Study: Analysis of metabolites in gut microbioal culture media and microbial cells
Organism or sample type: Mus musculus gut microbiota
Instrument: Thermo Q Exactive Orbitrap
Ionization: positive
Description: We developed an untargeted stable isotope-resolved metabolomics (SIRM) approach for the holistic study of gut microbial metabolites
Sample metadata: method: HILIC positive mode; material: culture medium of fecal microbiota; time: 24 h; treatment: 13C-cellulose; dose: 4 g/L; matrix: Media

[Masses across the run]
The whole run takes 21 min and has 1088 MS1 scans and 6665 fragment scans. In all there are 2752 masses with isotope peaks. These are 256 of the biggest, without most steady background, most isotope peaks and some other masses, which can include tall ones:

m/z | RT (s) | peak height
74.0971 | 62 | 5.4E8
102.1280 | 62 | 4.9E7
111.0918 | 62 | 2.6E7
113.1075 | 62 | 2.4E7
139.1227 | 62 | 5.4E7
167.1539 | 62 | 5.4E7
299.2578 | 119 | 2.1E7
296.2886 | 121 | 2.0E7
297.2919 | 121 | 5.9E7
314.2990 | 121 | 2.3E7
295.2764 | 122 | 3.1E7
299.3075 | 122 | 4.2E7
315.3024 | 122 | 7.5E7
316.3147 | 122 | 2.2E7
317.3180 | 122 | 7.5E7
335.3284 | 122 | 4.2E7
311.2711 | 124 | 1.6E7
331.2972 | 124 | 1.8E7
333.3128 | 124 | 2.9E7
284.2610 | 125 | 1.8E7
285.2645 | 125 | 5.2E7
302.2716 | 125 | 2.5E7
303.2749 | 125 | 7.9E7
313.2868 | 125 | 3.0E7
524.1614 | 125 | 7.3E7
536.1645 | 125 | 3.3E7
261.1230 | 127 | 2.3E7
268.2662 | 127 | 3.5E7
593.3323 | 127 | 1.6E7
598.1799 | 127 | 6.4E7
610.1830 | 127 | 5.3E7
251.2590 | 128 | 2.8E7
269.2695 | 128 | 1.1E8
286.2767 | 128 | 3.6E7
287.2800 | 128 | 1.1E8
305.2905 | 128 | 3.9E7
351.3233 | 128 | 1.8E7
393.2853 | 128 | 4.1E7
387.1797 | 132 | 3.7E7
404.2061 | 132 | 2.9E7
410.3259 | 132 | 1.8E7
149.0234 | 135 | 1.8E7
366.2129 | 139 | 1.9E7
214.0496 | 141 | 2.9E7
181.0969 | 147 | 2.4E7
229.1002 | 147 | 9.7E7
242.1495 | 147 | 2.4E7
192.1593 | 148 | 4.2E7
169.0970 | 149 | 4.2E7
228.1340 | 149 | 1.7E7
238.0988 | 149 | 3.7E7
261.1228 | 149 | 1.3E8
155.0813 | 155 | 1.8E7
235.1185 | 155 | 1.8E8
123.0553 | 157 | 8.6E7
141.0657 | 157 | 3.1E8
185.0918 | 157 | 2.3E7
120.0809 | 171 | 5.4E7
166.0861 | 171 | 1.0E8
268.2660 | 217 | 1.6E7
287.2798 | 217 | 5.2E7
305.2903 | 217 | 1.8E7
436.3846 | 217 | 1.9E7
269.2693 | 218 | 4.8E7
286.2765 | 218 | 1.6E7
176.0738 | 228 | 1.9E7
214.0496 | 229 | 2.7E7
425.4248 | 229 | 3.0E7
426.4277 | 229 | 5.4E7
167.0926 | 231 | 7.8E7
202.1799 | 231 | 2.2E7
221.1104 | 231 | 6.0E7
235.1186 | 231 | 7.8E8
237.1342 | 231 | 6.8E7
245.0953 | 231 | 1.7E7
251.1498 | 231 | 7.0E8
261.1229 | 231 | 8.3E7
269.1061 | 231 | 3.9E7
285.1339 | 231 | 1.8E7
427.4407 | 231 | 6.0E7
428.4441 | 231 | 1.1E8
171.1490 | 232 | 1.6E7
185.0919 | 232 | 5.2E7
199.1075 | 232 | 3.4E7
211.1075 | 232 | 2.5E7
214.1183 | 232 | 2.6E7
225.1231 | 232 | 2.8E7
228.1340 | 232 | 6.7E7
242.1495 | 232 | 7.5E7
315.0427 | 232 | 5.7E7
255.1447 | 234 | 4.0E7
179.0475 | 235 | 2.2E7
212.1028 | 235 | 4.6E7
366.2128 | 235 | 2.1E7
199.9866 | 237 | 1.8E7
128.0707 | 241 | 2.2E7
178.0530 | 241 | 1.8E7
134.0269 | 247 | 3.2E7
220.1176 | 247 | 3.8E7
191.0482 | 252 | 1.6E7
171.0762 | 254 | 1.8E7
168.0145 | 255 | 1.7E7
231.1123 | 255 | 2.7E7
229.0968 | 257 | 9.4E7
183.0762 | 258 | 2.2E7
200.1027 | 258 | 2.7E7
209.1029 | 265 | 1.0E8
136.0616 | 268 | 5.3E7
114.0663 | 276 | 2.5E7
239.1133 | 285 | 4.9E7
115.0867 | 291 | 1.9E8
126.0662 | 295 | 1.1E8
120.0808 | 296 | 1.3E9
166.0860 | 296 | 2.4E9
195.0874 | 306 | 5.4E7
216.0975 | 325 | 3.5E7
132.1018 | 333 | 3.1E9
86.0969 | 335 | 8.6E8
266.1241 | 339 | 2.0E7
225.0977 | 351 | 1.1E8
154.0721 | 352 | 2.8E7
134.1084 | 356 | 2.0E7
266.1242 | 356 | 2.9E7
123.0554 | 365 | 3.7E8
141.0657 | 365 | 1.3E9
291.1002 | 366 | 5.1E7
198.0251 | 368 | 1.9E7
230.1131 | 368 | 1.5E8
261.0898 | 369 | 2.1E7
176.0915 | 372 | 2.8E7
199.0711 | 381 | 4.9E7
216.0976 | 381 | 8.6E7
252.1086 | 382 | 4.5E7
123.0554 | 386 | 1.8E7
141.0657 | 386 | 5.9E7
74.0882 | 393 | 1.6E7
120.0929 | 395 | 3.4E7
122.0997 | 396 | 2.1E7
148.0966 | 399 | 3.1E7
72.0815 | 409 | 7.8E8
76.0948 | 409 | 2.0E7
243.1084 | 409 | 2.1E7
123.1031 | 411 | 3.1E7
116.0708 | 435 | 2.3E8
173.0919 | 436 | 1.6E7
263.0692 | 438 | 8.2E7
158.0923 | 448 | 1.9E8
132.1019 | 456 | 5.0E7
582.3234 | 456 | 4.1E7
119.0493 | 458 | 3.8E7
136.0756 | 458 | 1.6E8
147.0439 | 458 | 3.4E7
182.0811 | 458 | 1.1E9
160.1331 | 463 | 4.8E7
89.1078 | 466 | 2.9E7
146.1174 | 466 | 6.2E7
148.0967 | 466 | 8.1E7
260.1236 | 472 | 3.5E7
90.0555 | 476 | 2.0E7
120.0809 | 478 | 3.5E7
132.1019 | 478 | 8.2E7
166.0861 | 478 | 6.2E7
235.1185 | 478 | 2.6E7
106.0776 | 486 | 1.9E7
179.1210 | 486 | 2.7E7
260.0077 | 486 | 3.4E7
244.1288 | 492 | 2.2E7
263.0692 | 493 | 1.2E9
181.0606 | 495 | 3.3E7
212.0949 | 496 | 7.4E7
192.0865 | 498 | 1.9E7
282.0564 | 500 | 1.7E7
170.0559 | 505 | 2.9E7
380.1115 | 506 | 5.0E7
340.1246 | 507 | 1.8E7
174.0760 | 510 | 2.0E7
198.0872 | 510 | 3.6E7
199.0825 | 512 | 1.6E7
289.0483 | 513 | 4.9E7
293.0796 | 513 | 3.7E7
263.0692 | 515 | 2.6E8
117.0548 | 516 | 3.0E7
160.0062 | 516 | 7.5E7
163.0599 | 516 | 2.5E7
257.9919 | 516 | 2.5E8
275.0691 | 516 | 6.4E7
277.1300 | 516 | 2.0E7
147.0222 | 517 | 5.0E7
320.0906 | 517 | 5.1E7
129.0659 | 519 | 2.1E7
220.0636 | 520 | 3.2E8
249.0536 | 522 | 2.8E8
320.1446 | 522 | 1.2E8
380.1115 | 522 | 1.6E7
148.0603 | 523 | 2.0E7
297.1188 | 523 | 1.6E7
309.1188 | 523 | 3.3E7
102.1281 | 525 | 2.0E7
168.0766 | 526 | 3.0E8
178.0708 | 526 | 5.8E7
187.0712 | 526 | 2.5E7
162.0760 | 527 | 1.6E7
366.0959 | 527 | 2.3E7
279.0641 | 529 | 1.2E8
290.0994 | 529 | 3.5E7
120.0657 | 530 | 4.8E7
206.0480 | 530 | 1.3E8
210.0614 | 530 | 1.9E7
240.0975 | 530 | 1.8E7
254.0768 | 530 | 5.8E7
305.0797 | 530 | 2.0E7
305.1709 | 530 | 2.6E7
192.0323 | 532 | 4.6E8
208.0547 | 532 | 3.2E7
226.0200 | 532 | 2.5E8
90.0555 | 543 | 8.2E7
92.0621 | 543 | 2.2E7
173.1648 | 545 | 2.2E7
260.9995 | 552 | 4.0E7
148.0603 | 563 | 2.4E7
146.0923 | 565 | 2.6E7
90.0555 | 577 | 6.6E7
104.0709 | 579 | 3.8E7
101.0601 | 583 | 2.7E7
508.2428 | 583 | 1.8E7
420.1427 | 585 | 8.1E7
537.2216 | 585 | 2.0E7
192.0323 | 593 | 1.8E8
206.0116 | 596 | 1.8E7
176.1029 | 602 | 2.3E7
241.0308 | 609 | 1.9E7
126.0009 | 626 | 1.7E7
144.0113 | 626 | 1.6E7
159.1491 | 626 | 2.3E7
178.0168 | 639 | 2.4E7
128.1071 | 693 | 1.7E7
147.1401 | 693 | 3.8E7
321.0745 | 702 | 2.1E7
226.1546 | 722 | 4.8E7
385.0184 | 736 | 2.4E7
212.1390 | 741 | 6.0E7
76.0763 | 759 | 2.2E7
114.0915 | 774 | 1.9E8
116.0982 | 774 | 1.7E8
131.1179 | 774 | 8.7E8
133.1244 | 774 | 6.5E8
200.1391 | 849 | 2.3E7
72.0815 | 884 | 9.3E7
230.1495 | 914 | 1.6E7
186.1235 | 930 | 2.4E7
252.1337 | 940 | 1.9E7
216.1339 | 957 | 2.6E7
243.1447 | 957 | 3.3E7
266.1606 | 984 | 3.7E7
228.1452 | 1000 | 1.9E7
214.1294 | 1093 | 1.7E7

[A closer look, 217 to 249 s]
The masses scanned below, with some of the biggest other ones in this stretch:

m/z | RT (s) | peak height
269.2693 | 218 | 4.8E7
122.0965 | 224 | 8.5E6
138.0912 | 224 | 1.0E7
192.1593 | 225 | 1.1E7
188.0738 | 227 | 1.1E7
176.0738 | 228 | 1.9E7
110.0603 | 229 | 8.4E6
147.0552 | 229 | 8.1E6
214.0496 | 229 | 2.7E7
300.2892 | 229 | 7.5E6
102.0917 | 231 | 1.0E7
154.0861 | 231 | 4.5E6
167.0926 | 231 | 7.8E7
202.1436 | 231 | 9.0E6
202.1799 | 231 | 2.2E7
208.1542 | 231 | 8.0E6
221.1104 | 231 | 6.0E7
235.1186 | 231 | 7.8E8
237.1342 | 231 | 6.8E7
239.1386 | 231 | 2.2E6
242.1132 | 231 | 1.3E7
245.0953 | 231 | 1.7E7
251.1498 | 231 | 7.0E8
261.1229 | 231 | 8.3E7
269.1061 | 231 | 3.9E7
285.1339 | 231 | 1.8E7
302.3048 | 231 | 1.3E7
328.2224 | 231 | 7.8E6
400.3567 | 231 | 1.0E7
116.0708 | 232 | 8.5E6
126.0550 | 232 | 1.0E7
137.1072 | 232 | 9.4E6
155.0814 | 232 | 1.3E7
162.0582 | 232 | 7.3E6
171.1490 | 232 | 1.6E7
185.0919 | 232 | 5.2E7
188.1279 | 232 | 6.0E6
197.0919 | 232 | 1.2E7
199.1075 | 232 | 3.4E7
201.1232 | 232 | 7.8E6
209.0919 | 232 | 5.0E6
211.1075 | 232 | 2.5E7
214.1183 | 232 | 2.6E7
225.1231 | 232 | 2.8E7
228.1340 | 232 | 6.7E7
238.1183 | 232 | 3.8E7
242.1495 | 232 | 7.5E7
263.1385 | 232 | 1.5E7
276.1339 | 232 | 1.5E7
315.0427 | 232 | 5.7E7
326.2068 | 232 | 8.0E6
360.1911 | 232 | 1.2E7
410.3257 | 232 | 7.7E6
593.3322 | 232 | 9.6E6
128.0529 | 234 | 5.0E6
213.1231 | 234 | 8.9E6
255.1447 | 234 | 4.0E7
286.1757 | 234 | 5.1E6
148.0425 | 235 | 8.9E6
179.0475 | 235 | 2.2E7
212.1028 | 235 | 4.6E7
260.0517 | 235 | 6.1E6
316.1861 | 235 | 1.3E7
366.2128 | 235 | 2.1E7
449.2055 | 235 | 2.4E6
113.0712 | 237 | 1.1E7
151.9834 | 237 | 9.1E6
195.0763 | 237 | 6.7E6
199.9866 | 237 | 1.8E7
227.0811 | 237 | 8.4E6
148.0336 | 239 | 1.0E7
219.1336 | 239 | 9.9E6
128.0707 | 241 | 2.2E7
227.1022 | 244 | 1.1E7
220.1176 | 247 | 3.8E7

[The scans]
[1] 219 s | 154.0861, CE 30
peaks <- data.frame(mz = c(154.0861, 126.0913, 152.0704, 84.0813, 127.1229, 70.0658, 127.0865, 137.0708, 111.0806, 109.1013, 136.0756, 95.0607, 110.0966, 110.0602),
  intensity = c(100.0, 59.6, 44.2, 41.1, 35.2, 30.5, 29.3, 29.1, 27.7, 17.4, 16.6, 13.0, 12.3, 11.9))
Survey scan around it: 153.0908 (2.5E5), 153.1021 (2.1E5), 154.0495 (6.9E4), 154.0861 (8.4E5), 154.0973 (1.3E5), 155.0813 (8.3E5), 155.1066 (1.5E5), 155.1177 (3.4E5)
The ion is C8H12NO2+.
Annotated peaks: 154.0861 = precursor; 136.0756 = C8H10NO+; 126.0913 = C7H12NO+; 111.0806 = C7H11O+; 110.0966 = C7H12N+; 110.0602 = C6H8NO+; 84.0813 = C5H10N+; 70.0658 = C4H8N+

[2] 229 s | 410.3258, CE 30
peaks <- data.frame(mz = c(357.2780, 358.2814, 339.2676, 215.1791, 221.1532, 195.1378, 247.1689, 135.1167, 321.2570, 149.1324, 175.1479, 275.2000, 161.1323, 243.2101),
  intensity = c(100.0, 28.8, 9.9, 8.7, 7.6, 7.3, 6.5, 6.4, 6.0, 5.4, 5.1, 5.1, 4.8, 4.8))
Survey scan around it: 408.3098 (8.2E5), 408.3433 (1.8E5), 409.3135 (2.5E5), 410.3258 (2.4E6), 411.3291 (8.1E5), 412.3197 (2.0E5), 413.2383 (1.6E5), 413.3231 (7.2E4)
Formula C24H40O4, ion [M+NH4]+. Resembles Deoxycholic acid (CC(CCC(=O)O)C1CCC2C3CCC4CC(O)CCC4(C)C3CC(O)C12C) but not peak for peak; possibly an isomer. Could also be ChenoDeoxyCholic acid (CC(CCC(=O)O)C1CCC2C3C(O)CC4CC(O)CCC4(C)C3CCC12C).
Annotated peaks: 357.2780 = C24H37O2+; 339.2676 = C24H35O+; 321.2570 = C24H33+; 221.1532 = C14H21O2+; 215.1791 = C16H23+; 195.1378 = C12H19O2+; 175.1479 = C13H19+; 161.1323 = C12H17+; 149.1324 = C11H17+; 135.1167 = C10H15+

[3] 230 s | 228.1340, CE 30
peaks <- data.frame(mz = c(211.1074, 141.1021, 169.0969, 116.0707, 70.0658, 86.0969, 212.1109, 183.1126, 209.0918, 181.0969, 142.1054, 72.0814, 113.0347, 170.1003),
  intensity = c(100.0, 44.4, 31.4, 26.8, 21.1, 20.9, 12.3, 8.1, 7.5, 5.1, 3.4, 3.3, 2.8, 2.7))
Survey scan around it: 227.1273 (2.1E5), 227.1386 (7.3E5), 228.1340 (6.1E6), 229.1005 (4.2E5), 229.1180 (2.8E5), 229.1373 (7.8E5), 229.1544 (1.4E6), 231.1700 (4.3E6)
Ion C10H18N3O3+, likely [M+H]+ of C10H17N3O3; structure open.
Chance of each structure for C10H17N3O3 [M+H]+: Cordycedipeptide A, CCC(C)C1NC(=O)C(CC(N)=O)NC1=O 39%; CC(C)CC1NC(=O)C(CC(N)=O)NC1=O 20%; none of these 41%
Annotated peaks: 211.1074 = C10H15N2O3+; 183.1126 = C9H15N2O2+; 181.0969 = C9H13N2O2+; 169.0969 = C8H13N2O2+; 141.1021 = C7H13N2O+; 116.0707 = C5H10NO2+; 86.0969 = C5H12N+; 70.0658 = C4H8N+

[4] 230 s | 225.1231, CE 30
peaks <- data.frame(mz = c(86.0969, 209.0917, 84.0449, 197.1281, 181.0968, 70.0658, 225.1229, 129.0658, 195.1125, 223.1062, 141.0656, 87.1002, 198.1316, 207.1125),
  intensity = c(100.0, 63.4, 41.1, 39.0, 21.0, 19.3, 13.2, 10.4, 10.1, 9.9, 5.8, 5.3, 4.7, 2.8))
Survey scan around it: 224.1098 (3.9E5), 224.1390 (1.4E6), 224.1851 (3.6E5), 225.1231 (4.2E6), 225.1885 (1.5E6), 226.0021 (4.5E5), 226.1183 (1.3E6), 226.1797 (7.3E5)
The ion is C11H17N2O3+.
Annotated peaks: 225.1229 = precursor; 209.0917 = C10H13N2O3+; 197.1281 = C10H17N2O2+; 195.1125 = C10H15N2O2+; 181.0968 = C9H13N2O2+; 141.0656 = C6H9N2O2+; 129.0658 = C5H9N2O2+; 86.0969 = C5H12N+; 84.0449 = C4H6NO+; 70.0658 = C4H8N+

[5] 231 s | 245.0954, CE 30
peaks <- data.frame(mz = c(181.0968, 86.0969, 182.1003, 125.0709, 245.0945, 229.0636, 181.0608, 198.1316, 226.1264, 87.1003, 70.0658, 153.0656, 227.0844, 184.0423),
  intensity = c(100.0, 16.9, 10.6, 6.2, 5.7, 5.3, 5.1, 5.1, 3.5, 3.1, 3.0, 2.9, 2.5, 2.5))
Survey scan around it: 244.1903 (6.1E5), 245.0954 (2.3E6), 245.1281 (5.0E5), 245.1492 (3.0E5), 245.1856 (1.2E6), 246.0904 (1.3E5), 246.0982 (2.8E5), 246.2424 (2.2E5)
Ion C10H17N2O3S+, likely [M+H]+ of C10H16N2O3S; structure open. Likely class: Carboxylic acids and derivatives.
Chance of each structure for C10H16N2O3S [M+H]+: Cyclo(L-Pro-OMet), C[S+]([O-])CCC1NC(=O)C2CCCN2C1=O 50%; none of these 50%
Annotated peaks: 229.0636 = C9H13N2O3S+; 181.0968 = C9H13N2O2+; 181.0608 = C8H9N2O3+; 125.0709 = C6H9N2O+; 86.0969 = C5H12N+

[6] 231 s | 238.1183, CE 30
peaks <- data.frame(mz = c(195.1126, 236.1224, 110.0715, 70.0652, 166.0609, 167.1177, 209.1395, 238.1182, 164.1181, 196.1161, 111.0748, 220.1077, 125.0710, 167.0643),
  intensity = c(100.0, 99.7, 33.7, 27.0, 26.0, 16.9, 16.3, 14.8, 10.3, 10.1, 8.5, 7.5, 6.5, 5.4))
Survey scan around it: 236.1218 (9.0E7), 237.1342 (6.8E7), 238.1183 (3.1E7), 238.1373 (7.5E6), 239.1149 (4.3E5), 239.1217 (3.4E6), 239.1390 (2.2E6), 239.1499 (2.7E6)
The ion is C11H16N3O3+. This ion alone may not settle the call.
Annotated peaks: 238.1182 = precursor; 220.1077 = C11H14N3O2+; 195.1126 = C10H15N2O2+; 167.1177 = C9H15N2O+; 166.0609 = C7H8N3O2+; 164.1181 = C9H14N3+; 125.0710 = C6H9N2O+; 110.0715 = C5H8N3+; 70.0652 = C4H8N+

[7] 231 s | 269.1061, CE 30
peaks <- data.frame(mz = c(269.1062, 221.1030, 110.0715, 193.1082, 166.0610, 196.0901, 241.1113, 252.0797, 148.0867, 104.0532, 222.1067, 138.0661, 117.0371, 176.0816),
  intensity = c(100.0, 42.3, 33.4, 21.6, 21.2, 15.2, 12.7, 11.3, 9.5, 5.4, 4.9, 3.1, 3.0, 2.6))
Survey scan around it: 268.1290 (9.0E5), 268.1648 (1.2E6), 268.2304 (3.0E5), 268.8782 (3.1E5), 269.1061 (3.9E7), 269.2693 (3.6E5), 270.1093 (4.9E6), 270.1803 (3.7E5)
Ion C11H17N4O2S+, likely [M+H]+ of C11H16N4O2S; structure open.
Annotated peaks: 269.1062 = precursor; 252.0797 = C11H14N3O2S+; 241.1113 = C10H17N4OS+; 221.1030 = C10H13N4O2+; 196.0901 = C9H14N3S+; 193.1082 = C9H13N4O+; 176.0816 = C9H10N3O+; 166.0610 = C7H8N3O2+; 148.0867 = C8H10N3+; 138.0661 = C6H8N3O+; 117.0371 = C5H9OS+; 110.0715 = C5H8N3+; 104.0532 = C4H10NS+

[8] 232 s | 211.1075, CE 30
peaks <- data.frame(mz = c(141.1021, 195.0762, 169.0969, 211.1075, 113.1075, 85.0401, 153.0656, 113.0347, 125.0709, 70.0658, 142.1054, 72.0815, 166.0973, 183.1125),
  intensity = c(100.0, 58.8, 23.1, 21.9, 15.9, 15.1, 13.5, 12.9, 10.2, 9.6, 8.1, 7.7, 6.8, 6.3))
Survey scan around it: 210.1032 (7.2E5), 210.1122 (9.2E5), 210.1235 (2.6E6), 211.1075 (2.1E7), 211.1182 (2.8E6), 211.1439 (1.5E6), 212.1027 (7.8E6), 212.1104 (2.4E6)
Appears at about the same time as scan 3, and the two masses fit one molecule, C10H17N3O3, as [M+H]+ there and [M+H-NH3]+ here. That would make the ion C10H15N2O3+.
Annotated peaks: 211.1075 = precursor; 195.0762 = C9H11N2O3+; 183.1125 = C9H15N2O2+; 169.0969 = C8H13N2O2+; 153.0656 = C7H9N2O2+; 141.1021 = C7H13N2O+; 125.0709 = C6H9N2O+; 113.1075 = C6H13N2+; 113.0347 = C4H5N2O2+; 85.0401 = C3H5N2O+; 72.0815 = C4H10N+; 70.0658 = C4H8N+

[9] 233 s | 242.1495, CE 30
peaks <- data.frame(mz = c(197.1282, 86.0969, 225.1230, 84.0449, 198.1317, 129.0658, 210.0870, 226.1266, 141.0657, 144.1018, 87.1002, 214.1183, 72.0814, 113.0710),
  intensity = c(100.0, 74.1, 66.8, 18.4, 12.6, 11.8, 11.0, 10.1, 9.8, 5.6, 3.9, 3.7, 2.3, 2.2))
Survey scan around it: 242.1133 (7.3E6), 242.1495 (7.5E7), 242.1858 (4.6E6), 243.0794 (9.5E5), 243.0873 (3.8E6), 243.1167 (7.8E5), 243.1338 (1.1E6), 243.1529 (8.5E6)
[M+H]+ of C11H19N3O3; a weak lead is CC(C)CC1NC(=O)C(CCC(N)=O)NC1=O or something close to it.
Annotated peaks: 225.1230 = C11H17N2O3+; 197.1282 = C10H17N2O2+; 144.1018 = C7H14NO2+; 141.0657 = C6H9N2O2+; 129.0658 = C5H9N2O2+; 86.0969 = C5H12N+; 84.0449 = C4H6NO+

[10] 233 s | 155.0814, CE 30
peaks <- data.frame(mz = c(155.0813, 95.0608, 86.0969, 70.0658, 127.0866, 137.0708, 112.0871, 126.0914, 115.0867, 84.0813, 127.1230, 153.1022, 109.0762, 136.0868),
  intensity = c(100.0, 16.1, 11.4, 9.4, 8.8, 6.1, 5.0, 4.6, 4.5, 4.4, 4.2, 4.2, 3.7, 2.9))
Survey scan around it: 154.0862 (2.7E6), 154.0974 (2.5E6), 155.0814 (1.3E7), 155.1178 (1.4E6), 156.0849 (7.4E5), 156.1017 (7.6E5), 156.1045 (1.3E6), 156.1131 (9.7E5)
The ion is C7H11N2O2+. Possibly formed in the source.
Annotated peaks: 155.0813 = precursor; 137.0708 = C7H9N2O+; 127.0866 = C6H11N2O+; 109.0762 = C6H9N2+; 95.0608 = C5H7N2+; 84.0813 = C5H10N+; 70.0658 = C4H8N+

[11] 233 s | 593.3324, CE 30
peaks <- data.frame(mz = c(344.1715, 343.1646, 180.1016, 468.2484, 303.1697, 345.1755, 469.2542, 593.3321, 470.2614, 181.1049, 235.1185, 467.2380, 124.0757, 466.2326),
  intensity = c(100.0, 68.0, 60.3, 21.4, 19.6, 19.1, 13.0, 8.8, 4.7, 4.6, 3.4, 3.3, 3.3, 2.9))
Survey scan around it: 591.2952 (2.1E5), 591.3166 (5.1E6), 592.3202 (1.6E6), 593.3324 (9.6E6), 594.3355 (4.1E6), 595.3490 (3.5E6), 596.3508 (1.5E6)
The ion is C33H45N4O6+.
Annotated peaks: 593.3321 = precursor; 468.2484 = C26H34N3O5+; 343.1646 = C19H23N2O4+; 303.1697 = C17H23N2O3+; 180.1016 = C10H14NO2+

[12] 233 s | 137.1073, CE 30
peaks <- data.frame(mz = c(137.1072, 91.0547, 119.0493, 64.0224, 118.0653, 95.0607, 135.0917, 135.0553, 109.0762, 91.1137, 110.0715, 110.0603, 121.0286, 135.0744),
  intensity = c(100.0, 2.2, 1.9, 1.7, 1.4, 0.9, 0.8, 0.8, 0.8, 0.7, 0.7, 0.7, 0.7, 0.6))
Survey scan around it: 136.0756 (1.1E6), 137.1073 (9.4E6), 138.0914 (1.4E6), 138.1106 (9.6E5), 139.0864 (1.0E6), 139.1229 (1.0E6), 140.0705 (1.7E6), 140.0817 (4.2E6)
Ion C8H13N2+, likely [M+H]+ of C8H12N2; structure open.

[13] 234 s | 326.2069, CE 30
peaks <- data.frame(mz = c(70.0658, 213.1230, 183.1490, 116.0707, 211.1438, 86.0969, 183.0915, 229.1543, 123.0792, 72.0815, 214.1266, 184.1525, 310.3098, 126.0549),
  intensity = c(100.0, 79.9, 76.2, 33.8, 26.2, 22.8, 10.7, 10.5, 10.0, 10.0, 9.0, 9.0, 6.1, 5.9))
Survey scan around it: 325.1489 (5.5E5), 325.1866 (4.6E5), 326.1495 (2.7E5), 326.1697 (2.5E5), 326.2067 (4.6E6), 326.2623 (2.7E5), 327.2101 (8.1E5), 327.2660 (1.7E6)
[M+H]+ of C16H27N3O4; a weak lead is Ile-Pro-Pro, CCC(C)C(N)C(=O)N1CCCC1C(=O)N1CCCC1C(=O)O or something close to it. Likely class: Polypeptides.
Chance of each structure for C16H27N3O4 [M+H]+: Ile-Pro-Pro, CCC(C)C(N)C(=O)N1CCCC1C(=O)N1CCCC1C(=O)O 41%; Leu-Pro-Pro, CC(C)CC(N)C(=O)N1CCCC1C(=O)N1CCCC1C(=O)O 13%; none of these 46%
Annotated peaks: 229.1543 = C11H21N2O3+; 213.1230 = C10H17N2O3+; 211.1438 = C11H19N2O2+; 183.1490 = C10H19N2O+; 126.0549 = C6H8NO2+; 123.0792 = C6H9N3+•; 116.0707 = C5H10NO2+; 86.0969 = C5H12N+; 72.0815 = C4H10N+; 70.0658 = C4H8N+

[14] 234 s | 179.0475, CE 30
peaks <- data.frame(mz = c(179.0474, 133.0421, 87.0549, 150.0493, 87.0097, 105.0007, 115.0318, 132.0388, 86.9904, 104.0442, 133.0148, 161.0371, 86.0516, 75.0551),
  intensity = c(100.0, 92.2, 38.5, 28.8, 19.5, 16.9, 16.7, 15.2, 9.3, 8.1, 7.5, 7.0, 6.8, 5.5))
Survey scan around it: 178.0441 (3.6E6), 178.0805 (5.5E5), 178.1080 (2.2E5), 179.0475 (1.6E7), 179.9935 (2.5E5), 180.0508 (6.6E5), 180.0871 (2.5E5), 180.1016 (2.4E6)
Mass differences fit CH2O2 to 133.0421, CH2O2 + H2O to 115.0318. Fragments with one fitting formula: 87.0549 C3H7N2O+, 75.0551 C2H7N2O+. Formula: undetermined. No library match.

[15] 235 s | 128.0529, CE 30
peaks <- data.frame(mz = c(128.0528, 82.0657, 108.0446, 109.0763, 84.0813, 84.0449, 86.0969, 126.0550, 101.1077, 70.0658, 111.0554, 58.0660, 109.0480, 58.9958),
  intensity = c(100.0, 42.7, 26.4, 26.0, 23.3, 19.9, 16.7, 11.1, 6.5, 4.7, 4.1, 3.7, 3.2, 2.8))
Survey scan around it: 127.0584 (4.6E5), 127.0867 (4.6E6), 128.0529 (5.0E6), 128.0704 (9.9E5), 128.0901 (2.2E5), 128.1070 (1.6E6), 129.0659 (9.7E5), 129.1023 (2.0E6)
Tentative composition C6H10NS+.

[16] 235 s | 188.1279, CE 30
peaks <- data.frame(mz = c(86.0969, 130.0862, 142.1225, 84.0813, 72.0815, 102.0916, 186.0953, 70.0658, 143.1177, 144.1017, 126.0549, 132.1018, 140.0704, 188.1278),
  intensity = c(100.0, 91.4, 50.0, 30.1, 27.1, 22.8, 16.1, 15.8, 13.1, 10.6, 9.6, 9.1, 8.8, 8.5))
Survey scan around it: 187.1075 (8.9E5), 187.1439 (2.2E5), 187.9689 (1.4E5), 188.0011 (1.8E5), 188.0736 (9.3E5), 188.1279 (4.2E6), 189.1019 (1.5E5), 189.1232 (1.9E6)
Ion C9H18NO3+, likely [M+H]+ of C9H17NO3; structure open.
Annotated peaks: 188.1278 = precursor; 144.1017 = C7H14NO2+; 142.1225 = C8H16NO+; 140.0704 = C7H10NO2+; 132.1018 = C6H14NO2+; 130.0862 = C6H12NO2+; 126.0549 = C6H8NO2+; 102.0916 = C5H12NO+; 86.0969 = C5H12N+; 84.0813 = C5H10N+; 72.0815 = C4H10N+; 70.0658 = C4H8N+

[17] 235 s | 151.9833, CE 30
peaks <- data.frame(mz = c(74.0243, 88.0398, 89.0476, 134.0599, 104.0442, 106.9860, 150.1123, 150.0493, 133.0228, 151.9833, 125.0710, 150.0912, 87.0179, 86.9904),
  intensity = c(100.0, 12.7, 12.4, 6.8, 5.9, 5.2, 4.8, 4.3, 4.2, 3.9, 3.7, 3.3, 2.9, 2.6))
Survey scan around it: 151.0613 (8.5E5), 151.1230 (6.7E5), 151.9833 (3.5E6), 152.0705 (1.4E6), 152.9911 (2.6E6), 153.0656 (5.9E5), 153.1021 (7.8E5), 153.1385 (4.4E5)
Tentative composition C3H6NO2S2+. Possibly formed in the source.
Annotated peaks: 151.9833 = precursor; 88.0398 = C3H6NO2+; 74.0243 = C2H4NO2+

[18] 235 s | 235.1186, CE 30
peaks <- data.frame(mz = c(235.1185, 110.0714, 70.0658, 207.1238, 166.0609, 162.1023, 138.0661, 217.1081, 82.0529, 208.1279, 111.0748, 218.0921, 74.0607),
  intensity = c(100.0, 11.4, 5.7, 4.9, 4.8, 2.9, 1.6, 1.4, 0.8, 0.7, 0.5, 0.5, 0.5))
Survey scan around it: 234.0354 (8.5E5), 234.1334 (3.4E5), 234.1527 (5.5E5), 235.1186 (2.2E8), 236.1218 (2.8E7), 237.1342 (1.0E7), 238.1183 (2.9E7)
Putatively Cyclo(his-pro) (C11H14N4O2, [M+H]+): n1c[nH]c(CC2NC(=O)C3CCCN3C2=O)c1.
Annotated peaks: 235.1185 = precursor; 217.1081 = C11H13N4O+; 207.1238 = C10H15N4O+; 166.0609 = C7H8N3O2+; 162.1023 = C9H12N3+; 138.0661 = C6H8N3O+; 110.0714 = C5H8N3+ histidine immonium; 70.0658 = C4H8N+ pyrrolinium (proline/pyrrolidine immonium)

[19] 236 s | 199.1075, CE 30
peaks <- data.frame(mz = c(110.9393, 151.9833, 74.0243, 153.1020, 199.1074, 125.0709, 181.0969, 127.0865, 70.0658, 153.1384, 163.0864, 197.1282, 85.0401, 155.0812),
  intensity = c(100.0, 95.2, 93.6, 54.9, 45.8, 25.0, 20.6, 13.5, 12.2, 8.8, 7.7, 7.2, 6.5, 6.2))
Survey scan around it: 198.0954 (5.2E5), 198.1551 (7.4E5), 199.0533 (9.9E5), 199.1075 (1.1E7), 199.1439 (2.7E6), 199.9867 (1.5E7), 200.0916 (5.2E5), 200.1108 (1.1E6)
The ion is C9H15N2O3+. Likely class: Carboxylic acids and derivatives.
Annotated peaks: 199.1074 = precursor; 181.0969 = C9H13N2O2+; 163.0864 = C9H11N2O+; 155.0812 = C7H11N2O2+; 153.1020 = C8H13N2O+; 127.0865 = C6H11N2O+; 125.0709 = C6H9N2O+; 85.0401 = C3H5N2O+; 74.0243 = C2H4NO2+; 70.0658 = C4H8N+

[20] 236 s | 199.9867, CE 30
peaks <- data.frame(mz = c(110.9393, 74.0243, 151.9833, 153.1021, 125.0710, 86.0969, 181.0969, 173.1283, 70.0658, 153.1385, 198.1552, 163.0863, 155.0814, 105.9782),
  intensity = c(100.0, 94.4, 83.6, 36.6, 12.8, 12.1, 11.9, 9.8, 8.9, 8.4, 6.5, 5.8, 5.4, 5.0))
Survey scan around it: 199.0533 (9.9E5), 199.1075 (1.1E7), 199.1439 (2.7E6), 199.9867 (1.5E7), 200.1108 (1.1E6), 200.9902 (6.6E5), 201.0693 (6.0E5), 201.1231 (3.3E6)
Ion C4H10NO2S3+, likely [M+H]+ of C4H9NO2S3; structure open. Likely class: Carboxylic acids and derivatives.
Chance of each structure for C4H9NO2S3 [M+H]+: CSSSCC(N)C(=O)O (in silico) 21%; none of these 79%
Annotated peaks: 151.9833 = C3H6NO2S2+; 110.9393 = CH3S3+; 105.9782 = C2H4NS2+; 74.0243 = C2H4NO2+; 70.0658 = C4H8N+

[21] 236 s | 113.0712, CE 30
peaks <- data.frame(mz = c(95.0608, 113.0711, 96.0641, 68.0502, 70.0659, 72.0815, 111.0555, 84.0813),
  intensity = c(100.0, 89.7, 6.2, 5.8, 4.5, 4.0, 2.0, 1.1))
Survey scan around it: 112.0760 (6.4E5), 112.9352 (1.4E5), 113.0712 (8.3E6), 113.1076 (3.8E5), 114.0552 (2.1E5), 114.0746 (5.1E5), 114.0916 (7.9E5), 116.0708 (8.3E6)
Ion C5H9N2O+, likely [M+H]+ of C5H8N2O; structure open.
Chance of each structure for C5H8N2O [M+H]+: OCCc1c[nH]cn1 25%; none of these 75%
Annotated peaks: 113.0711 = precursor; 95.0608 = C5H7N2+; 70.0659 = C4H8N+; 68.0502 = C4H6N+

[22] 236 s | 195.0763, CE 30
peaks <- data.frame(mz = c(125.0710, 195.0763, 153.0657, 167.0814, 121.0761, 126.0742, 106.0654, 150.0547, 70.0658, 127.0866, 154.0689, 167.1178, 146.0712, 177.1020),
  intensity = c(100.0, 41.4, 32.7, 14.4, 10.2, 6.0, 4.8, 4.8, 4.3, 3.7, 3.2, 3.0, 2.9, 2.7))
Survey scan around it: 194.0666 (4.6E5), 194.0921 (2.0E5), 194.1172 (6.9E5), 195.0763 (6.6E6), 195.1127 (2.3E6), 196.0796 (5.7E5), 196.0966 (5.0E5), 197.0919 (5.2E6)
The ion is C9H11N2O3+.
Chance of each structure for C9H12N2O4 [M+H-H2O]+: O=C(O)CC1NC(=O)C2CCCN2C1=O 33%; none of these 67%
Annotated peaks: 195.0763 = precursor; 167.0814 = C8H11N2O2+; 153.0657 = C7H9N2O2+; 150.0547 = C8H8NO2+; 125.0710 = C6H9N2O+; 121.0761 = C7H9N2+; 106.0654 = C7H8N+; 70.0658 = C4H8N+

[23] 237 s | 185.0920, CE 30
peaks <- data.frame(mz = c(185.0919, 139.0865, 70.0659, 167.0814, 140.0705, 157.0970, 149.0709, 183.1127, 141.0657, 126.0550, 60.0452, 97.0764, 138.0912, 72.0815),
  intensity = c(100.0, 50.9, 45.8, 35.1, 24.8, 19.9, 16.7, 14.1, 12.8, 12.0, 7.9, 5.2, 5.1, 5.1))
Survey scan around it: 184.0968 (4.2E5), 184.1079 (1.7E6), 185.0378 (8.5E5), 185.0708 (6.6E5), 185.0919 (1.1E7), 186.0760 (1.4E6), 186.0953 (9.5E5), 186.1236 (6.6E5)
The ion is C8H13N2O3+.
Annotated peaks: 185.0919 = precursor; 167.0814 = C8H11N2O2+; 157.0970 = C7H13N2O2+; 149.0709 = C8H9N2O+; 141.0657 = C6H9N2O2+; 140.0705 = C7H10NO2+; 139.0865 = C7H11N2O+; 126.0550 = C6H8NO2+; 97.0764 = C5H9N2+; 72.0815 = C4H10N+; 70.0659 = C4H8N+; 60.0452 = C2H6NO+

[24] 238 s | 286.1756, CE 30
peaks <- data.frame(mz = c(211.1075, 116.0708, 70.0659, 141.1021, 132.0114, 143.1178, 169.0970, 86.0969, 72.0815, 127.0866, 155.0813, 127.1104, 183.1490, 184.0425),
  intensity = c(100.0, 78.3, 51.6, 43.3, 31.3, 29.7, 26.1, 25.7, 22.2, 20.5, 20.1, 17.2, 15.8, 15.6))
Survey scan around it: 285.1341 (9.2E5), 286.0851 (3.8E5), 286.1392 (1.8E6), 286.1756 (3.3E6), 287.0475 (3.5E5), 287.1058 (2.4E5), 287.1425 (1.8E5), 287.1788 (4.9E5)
Ion C13H24N3O4+, likely [M+H]+ of C13H23N3O4; structure open.
Annotated peaks: 211.1075 = C10H15N2O3+; 183.1490 = C10H19N2O+; 169.0970 = C8H13N2O2+; 155.0813 = C7H11N2O2+; 143.1178 = C7H15N2O+; 141.1021 = C7H13N2O+; 127.0866 = C6H11N2O+; 116.0708 = C5H10NO2+; 86.0969 = C5H12N+; 72.0815 = C4H10N+; 70.0659 = C4H8N+

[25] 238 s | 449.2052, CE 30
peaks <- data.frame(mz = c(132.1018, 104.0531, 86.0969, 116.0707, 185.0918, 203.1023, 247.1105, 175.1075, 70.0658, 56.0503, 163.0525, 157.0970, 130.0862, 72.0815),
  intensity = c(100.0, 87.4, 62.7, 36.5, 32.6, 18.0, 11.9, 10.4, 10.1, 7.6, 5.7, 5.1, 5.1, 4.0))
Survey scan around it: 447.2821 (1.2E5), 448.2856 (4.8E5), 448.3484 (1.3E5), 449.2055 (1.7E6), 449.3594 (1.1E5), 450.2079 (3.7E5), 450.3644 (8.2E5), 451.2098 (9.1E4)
[M+H]+ of C18H32N4O7S; a weak lead is CSCCC(NC(=O)C(NC(=O)C(N)C(C)O)C(C)O)C(=O)N1CCCC1C(=O)O or something close to it.
Annotated peaks: 247.1105 = C10H19N2O3S+; 203.1023 = C8H15N2O4+; 185.0918 = C8H13N2O3+; 175.1075 = C7H15N2O3+; 157.0970 = C7H13N2O2+; 132.1018 = C6H14NO2+; 130.0862 = C6H12NO2+; 116.0707 = C5H10NO2+; 104.0531 = C4H10NS+; 86.0969 = C5H12N+; 72.0815 = C4H10N+; 70.0658 = C4H8N+; 56.0503 = C3H6N+

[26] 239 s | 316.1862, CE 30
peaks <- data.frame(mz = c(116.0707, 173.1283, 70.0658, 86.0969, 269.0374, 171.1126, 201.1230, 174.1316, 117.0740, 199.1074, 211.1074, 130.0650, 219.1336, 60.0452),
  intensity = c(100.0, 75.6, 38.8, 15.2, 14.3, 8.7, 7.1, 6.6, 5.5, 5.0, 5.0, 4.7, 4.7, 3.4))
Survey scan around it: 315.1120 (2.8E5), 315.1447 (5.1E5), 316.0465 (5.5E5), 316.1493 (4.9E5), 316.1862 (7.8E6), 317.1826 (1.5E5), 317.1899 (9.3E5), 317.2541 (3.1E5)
Ion C14H26N3O5+, likely [M+H]+ of C14H25N3O5; structure open. Likely class: Carboxylic acids and derivatives.
Chance of each structure for C14H25N3O5 [M+H]+: Ser-Ile-Pro, CCC(C)C(NC(=O)C(N)CO)C(=O)N1CCCC1C(=O)O 22%; Ser-Leu-Pro, CC(C)CC(NC(=O)C(N)CO)C(=O)N1CCCC1C(=O)O 17%; none of these 61%
Annotated peaks: 219.1336 = C9H19N2O4+; 211.1074 = C10H15N2O3+; 201.1230 = C9H17N2O3+; 199.1074 = C9H15N2O3+; 173.1283 = C8H17N2O2+; 171.1126 = C8H15N2O2+; 130.0650 = C9H8N+; 116.0707 = C5H10NO2+; 86.0969 = C5H12N+; 70.0658 = C4H8N+

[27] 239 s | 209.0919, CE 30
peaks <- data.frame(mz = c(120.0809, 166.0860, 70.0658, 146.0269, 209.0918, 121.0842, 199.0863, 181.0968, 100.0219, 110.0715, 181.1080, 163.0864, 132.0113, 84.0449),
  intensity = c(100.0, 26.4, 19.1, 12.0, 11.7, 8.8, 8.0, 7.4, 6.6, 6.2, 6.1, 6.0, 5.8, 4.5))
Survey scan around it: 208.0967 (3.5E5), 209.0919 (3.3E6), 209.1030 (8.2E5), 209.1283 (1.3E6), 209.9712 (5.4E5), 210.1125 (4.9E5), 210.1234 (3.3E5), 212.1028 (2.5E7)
The ion is C10H13N2O3+. Likely class: Carboxylic acids and derivatives. This scan alone may not settle the call.
Chance of each structure: Cyclo(Pro-Glu), O=C(O)CCC1NC(=O)C2CCCN2C1=O as [M+H-H2O]+ 21%; 1,7-diazatricyclo[7.3.0.03,7]dodecane-2,6,8-trione, O=C1C2CCC(=O)N2C(=O)C2CCCN12 as [M+H]+ 4%; CC1NC(C(=O)N2CCCC2C(=O)O)=CO1 as [M+H-H2O]+ 3%; none of these 72%
Annotated peaks: 209.0918 = precursor; 181.0968 = C9H13N2O2+; 166.0860 = C9H12NO2+; 163.0864 = C9H11N2O+; 120.0809 = C8H10N+; 84.0449 = C4H6NO+; 70.0658 = C4H8N+

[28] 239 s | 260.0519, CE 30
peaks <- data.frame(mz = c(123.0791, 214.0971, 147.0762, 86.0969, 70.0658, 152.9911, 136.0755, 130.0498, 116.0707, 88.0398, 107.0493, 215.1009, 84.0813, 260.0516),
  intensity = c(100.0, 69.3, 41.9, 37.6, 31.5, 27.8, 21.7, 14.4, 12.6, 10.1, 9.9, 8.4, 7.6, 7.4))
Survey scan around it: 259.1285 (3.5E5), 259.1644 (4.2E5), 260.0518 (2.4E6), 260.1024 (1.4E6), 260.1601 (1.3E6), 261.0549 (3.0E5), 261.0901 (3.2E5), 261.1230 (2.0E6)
Fragments with one fitting formula: 130.0498 C5H8NO3+, 116.0707 C5H10NO2+, 107.0493 C7H7O+, 88.0398 C3H6NO2+, 70.0658 C4H8N+. Formula: undetermined. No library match. The spectrum may be mixed.

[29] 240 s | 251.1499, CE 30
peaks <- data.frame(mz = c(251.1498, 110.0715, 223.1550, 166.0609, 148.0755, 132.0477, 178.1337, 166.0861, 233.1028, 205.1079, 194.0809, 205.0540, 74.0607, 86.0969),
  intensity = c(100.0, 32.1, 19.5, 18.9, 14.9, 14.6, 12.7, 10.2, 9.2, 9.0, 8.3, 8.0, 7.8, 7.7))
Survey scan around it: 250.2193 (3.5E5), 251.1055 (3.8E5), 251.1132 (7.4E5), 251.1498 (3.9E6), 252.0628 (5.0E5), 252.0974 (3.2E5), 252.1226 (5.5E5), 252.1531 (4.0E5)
Tentative composition C12H19N4O2+. Likely class: Carboxylic acids and derivatives.
Annotated peaks: 251.1498 = precursor; 223.1550 = C11H19N4O+; 205.1079 = C10H13N4O+; 194.0809 = C8H10N4O2+•; 178.1337 = C10H16N3+; 166.0861 = C9H12NO2+; 166.0609 = C7H8N3O2+; 148.0755 = C9H10NO+; 110.0715 = C5H8N3+; 86.0969 = C5H12N+; 74.0607 = C3H8NO+

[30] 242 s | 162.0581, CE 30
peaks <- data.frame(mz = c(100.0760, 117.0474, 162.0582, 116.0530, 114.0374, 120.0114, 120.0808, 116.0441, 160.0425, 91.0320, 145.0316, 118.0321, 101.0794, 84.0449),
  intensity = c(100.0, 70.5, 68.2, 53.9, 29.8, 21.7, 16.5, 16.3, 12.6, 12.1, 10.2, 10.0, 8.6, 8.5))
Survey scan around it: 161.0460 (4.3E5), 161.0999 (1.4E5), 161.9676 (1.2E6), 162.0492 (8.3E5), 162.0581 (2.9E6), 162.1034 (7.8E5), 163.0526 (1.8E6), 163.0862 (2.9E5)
Ion C6H12NO2S+, likely [M+H]+ of C6H11NO2S; structure open. Likely class: Carboxylic acids and derivatives.
Annotated peaks: 162.0582 = precursor; 145.0316 = C6H9O2S+; 120.0114 = C3H6NO2S+; 118.0321 = C4H8NOS+; 116.0530 = C5H10NS+; 114.0374 = C5H8NS+; 100.0760 = C5H10NO+; 84.0449 = C4H6NO+

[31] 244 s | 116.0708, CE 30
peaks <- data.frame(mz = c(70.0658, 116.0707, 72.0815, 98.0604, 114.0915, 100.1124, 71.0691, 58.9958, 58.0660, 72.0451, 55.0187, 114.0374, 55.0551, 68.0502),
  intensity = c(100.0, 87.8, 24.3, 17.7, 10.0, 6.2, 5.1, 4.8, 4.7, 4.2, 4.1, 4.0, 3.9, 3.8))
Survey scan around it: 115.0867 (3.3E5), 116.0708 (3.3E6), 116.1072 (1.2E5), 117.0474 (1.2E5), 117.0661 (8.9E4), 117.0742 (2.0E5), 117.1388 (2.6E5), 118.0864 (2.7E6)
Appears at about the same time as scan 13, whose fragments include this mass, so it may be a piece formed before the scan. Going by this scan only: The ion is C5H10NO2+. This scan alone may not settle the call.
Annotated peaks: 116.0707 = precursor; 98.0604 = C5H8NO+; 72.0815 = C4H10N+; 72.0451 = C3H6NO+; 70.0658 = C4H8N+; 58.0660 = C3H8N+; 55.0187 = C3H3O+

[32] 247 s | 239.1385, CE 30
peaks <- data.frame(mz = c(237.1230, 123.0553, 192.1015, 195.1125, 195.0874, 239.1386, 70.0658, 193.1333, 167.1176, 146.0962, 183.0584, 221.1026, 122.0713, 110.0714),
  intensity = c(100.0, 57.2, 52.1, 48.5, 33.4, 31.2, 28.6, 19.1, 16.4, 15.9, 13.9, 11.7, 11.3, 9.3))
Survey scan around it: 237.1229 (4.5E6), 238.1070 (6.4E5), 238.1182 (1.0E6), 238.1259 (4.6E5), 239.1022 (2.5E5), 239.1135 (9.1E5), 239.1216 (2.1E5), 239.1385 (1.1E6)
Tentative formulas, best first: C12H19N2O3+, score 0.94. If right, neutral C12H18N2O3, [M+H]+. Assuming C12H19N2O3+: assigned product ions: 195.1125 C10H15N2O2+, 193.1333 C11H17N2O+, 192.1015 C11H14NO2+, 167.1176 C9H15N2O+, 146.0962 C10H12N+, 123.0553 C6H7N2O+, 70.0658 C4H8N+. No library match. The spectrum may be mixed.

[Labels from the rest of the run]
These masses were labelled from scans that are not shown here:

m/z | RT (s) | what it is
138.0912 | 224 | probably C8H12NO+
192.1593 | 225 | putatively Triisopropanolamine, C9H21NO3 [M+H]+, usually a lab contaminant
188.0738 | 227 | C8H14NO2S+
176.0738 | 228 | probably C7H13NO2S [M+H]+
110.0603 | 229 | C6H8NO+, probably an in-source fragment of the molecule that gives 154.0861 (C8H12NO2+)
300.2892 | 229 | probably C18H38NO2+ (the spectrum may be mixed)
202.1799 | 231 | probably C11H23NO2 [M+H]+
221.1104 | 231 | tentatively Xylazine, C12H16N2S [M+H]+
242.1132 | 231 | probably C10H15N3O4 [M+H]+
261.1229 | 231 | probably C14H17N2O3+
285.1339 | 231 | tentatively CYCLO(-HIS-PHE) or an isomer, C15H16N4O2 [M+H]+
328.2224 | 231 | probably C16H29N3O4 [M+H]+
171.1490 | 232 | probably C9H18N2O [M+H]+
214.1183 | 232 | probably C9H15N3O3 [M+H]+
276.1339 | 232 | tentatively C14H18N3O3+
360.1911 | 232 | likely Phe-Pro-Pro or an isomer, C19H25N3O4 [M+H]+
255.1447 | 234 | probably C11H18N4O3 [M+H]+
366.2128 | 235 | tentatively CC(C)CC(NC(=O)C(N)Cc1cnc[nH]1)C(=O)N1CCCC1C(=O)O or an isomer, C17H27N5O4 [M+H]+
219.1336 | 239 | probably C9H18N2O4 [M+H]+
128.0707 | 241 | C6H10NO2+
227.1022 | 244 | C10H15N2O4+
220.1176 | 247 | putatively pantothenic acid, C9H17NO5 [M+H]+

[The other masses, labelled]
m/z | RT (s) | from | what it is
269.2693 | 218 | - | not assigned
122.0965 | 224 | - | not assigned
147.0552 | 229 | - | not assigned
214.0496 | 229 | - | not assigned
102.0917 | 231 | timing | probably an in-source fragment of the molecule that gives 188.1279 (C9H17NO3)
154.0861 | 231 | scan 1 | C8H12NO2+
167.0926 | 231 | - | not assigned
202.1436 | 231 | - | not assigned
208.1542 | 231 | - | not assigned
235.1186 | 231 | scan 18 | putatively Cyclo(his-pro), C11H14N4O2 [M+H]+
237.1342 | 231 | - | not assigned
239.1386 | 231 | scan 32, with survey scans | probably an isotope peak of 237.1342
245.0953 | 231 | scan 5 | probably C10H16N2O3S [M+H]+
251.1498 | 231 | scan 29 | tentatively C12H19N4O2+
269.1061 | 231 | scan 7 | probably C11H16N4O2S [M+H]+
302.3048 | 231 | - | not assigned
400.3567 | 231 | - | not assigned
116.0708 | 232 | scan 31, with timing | C5H10NO2+, probably an in-source fragment of the molecule that gives 326.2068 (tentatively Ile-Pro-Pro or an isomer)
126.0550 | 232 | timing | probably an in-source fragment of the molecule that gives 185.0919 (C8H13N2O3+)
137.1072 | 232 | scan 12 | probably C8H12N2 [M+H]+
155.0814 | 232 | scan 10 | C7H11N2O2+
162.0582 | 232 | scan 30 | probably C6H11NO2S [M+H]+
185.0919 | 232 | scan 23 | C8H13N2O3+
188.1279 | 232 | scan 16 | probably C9H17NO3 [M+H]+
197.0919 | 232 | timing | probably [M+H-NH3]+ of the molecule that gives 214.1183 (C9H15N3O3)
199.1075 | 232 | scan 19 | C9H15N2O3+
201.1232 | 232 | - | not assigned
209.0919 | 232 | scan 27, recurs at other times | probably C10H13N2O3+ (perhaps background, or a peak's tail)
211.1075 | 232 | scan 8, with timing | probably [M+H-NH3]+ of the molecule that gives 228.1340 (C10H17N3O3)
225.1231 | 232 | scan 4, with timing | probably [M+H-NH3]+ of the molecule that gives 242.1495 (tentatively CC(C)CC1NC(=O)C(CCC(N)=O)NC1=O or an isomer)
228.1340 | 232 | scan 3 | probably C10H17N3O3 [M+H]+
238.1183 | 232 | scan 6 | probably C11H16N3O3+
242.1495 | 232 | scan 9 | tentatively CC(C)CC1NC(=O)C(CCC(N)=O)NC1=O or an isomer, C11H19N3O3 [M+H]+
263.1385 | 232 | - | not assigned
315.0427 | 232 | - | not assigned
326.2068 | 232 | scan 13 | tentatively Ile-Pro-Pro or an isomer, C16H27N3O4 [M+H]+
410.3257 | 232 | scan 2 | tentatively Deoxycholic acid or an isomer, C24H40O4 [M+NH4]+
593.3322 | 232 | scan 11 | C33H45N4O6+
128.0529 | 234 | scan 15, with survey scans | probably an isotope peak of 126.0550, and not the ion that its scan alone suggests
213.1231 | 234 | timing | probably an in-source fragment of the molecule that gives 326.2068 (tentatively Ile-Pro-Pro or an isomer)
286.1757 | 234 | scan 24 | probably C13H23N3O4 [M+H]+
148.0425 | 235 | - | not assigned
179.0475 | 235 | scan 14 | not assigned
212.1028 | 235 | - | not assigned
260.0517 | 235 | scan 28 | not assigned
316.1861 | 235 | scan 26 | probably C14H25N3O5 [M+H]+
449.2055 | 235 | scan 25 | tentatively CSCCC(NC(=O)C(NC(=O)C(N)C(C)O)C(C)O)C(=O)N1CCCC1C(=O)O or an isomer, C18H32N4O7S [M+H]+
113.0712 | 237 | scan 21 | probably C5H8N2O [M+H]+
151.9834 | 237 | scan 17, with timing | C3H6NO2S2+, probably an in-source fragment of the molecule that gives 199.9866 (C4H9NO2S3)
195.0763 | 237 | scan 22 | C9H11N2O3+
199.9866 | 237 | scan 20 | probably C4H9NO2S3 [M+H]+
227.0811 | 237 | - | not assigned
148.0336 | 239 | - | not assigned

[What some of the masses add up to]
- At 232 s, 2 masses probably come from one molecule, tentatively CC(C)CC1NC(=O)C(CCC(N)=O)NC1=O or an isomer (C11H19N3O3): 242.1495 [M+H]+ and 225.1231 [M+H-NH3]+.
- At 232 s, 3 masses probably come from one molecule, tentatively Ile-Pro-Pro or an isomer (C16H27N3O4): 326.2068 [M+H]+, 116.0708 fragment and 213.1231 fragment.
- At 232 s, 2 masses probably come from one molecule, C10H17N3O3: 228.1340 [M+H]+ and 211.1075 [M+H-NH3]+.
- At 232 s, 2 masses probably come from one molecule, C9H17NO3: 188.1279 [M+H]+ and 102.0917 fragment.
- At 232 s, 2 masses probably come from one molecule, C9H15N3O3: 214.1183 [M+H]+ and 197.0919 [M+H-NH3]+.
- At 237 s, 2 masses probably come from one molecule, C4H9NO2S3: 199.9866 [M+H]+ and 151.9834 fragment.